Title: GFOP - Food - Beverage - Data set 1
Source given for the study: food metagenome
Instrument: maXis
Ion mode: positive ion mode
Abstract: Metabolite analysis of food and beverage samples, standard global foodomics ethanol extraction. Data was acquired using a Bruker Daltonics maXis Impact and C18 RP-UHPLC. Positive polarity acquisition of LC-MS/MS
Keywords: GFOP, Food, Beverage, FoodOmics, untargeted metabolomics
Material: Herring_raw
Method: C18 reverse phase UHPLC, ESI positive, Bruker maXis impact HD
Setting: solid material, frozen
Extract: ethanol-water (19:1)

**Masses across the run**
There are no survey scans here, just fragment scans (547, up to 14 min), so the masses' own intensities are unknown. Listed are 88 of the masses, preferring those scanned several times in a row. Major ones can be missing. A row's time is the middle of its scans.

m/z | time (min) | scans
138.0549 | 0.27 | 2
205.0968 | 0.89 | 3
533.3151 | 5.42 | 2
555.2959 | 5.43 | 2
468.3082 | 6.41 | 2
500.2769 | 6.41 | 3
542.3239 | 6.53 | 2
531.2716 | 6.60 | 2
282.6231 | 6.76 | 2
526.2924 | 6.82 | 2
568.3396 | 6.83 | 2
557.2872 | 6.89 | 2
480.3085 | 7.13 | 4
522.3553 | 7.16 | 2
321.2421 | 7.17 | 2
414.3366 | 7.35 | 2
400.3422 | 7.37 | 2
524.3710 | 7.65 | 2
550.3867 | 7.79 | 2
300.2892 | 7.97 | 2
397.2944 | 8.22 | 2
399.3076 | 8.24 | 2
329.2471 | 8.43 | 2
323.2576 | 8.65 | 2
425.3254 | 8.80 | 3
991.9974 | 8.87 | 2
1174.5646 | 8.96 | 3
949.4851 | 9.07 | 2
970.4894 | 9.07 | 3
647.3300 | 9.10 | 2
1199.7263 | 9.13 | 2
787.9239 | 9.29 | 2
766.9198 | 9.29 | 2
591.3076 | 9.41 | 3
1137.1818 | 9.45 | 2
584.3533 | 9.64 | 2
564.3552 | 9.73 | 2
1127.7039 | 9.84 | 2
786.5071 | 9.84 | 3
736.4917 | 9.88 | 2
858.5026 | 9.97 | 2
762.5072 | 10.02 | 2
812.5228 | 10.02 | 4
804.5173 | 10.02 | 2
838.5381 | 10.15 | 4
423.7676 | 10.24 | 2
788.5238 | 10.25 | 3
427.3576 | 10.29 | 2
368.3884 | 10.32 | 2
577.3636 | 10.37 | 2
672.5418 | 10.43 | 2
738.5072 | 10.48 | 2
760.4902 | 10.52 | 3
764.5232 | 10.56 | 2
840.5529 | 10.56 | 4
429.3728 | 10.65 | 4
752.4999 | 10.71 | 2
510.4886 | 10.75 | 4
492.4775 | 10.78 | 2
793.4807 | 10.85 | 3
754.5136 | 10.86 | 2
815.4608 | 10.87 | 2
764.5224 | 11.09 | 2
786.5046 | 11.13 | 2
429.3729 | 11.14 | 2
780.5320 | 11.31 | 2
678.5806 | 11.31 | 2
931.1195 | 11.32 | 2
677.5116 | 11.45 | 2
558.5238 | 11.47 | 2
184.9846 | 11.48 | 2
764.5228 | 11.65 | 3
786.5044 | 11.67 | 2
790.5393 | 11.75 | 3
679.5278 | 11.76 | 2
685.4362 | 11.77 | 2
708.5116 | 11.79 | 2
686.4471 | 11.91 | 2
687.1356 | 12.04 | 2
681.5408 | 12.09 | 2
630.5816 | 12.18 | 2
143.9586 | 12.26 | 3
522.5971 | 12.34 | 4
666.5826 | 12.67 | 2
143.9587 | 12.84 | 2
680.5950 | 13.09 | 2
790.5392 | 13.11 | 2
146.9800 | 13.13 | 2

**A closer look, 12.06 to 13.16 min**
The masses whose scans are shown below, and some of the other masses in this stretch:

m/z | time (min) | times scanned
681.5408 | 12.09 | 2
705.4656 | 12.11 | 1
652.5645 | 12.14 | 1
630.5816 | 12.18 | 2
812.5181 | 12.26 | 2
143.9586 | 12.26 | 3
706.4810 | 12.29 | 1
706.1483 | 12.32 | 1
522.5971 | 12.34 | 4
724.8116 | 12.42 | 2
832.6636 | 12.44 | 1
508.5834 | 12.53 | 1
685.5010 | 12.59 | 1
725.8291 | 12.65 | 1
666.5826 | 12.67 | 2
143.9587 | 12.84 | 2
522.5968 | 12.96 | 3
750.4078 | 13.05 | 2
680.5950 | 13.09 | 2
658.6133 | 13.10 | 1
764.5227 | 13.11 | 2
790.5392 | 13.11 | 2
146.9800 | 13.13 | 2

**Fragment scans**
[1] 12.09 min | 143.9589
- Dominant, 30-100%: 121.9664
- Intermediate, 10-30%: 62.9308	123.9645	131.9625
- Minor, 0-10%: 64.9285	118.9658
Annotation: Likely inorganic or metal-containing ion. (p = 0.80)

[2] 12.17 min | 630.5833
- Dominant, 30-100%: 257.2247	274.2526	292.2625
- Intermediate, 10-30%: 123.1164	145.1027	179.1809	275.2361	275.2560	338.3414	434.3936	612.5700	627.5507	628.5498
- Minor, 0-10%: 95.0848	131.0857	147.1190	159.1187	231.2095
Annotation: Small ions: 131.0857 C10H11+, 123.1164 C9H15+. No formula scored well. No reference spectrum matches.

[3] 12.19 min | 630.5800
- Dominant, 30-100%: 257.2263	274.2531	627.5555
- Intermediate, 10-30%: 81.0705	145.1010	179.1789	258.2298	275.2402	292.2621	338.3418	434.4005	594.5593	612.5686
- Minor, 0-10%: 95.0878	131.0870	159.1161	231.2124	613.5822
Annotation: A weak lead: Cer 41:4;O2, C41H75NO3, [M+H]+. (p = 0.60).
Peaks:
  594.5593 C41H72NO+ loss of 2 H2O
  434.4005 C28H52NO2+ loss of C13H24O
  338.3418 C22H44NO+
  274.2531 C19H32N+
  257.2263 C19H29+
  179.1789 C13H23+
  159.1161 C12H15+
  145.1010 C11H13+
  81.0705 C6H9+

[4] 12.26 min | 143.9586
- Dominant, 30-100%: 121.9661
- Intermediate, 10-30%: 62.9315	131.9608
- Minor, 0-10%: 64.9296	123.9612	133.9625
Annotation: Likely inorganic or metal-containing ion. (p = 0.80)

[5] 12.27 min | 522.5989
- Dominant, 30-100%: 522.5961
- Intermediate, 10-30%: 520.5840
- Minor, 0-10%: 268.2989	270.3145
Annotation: Likely formula C36H75N ([M+H]+, ion C36H76N+).

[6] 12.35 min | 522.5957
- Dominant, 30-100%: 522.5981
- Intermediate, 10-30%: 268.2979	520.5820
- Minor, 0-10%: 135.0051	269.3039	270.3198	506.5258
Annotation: Ion formula C36H76N+; adduct and structure open. A better scan would help confirm this.

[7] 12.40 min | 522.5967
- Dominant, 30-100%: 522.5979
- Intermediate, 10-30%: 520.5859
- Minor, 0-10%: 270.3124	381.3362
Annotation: Ion formula C36H76N+; adduct and structure open. A better scan would help confirm this.

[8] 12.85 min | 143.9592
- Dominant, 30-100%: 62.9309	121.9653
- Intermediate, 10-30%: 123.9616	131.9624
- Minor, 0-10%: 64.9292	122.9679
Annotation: Likely inorganic or metal-containing ion. (p = 0.80)

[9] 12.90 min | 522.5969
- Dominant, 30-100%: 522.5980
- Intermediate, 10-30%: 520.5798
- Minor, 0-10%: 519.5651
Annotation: Ion formula C36H76N+; adduct and structure open.

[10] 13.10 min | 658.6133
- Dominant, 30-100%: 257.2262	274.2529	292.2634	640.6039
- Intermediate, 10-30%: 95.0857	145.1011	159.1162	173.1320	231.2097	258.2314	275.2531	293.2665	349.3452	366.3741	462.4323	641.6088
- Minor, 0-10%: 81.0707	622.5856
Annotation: Likely formula C43H79NO3 ([M+H]+, ion C43H80NO3+). (p = 0.95).
Peaks:
  640.6039 C43H78NO2+ loss of H2O
  462.4323 C30H56NO2+ loss of C13H24O
  366.3741 C24H48NO+
  349.3452 C24H45O+
  292.2634 C19H34NO+
  274.2529 C19H32N+
  257.2262 C19H29+
  231.2097 C17H27+
  173.1320 C13H17+
  159.1162 C12H15+
  145.1011 C11H13+
  95.0857 C7H11+
  81.0707 C6H9+

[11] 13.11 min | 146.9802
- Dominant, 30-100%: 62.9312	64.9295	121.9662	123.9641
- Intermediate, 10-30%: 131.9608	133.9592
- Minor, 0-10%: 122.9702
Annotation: Likely inorganic or metal-containing ion. (p = 0.80)

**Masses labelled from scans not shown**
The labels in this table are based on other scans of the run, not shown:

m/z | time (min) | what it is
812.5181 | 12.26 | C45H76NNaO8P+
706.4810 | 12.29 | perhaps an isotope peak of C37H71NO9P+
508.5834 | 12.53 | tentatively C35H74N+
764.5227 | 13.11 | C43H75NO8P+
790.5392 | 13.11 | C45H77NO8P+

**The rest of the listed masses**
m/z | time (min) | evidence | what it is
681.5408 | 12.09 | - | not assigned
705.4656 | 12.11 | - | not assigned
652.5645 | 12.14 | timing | probably [M+Na]+ of the molecule that gives 630.5816 (tentatively Cer 41:4;O2)
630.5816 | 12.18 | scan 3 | tentatively Cer 41:4;O2, C41H75NO3 [M+H]+
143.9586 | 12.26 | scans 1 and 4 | probably an inorganic or metal-containing ion
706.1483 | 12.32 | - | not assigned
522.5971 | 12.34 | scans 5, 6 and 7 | probably C36H75N [M+H]+
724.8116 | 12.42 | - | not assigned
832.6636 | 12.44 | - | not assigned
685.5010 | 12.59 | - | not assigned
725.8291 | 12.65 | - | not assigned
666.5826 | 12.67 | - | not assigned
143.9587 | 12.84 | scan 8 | probably an inorganic or metal-containing ion
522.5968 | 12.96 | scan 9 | probably C36H76N+
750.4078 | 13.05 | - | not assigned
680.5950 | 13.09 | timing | probably [M+Na]+ of the molecule that gives 658.6133 (C43H79NO3)
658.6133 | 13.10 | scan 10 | probably C43H79NO3 [M+H]+
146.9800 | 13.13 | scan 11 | probably an inorganic or metal-containing ion

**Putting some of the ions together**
- At 12.18 min, 2 masses probably come from one molecule, tentatively Cer 41:4;O2 (C41H75NO3): 630.5816 [M+H]+ and 652.5645 [M+Na]+.
- At 13.10 min, 2 masses probably come from one molecule, C43H79NO3: 658.6133 [M+H]+ and 680.5950 [M+Na]+.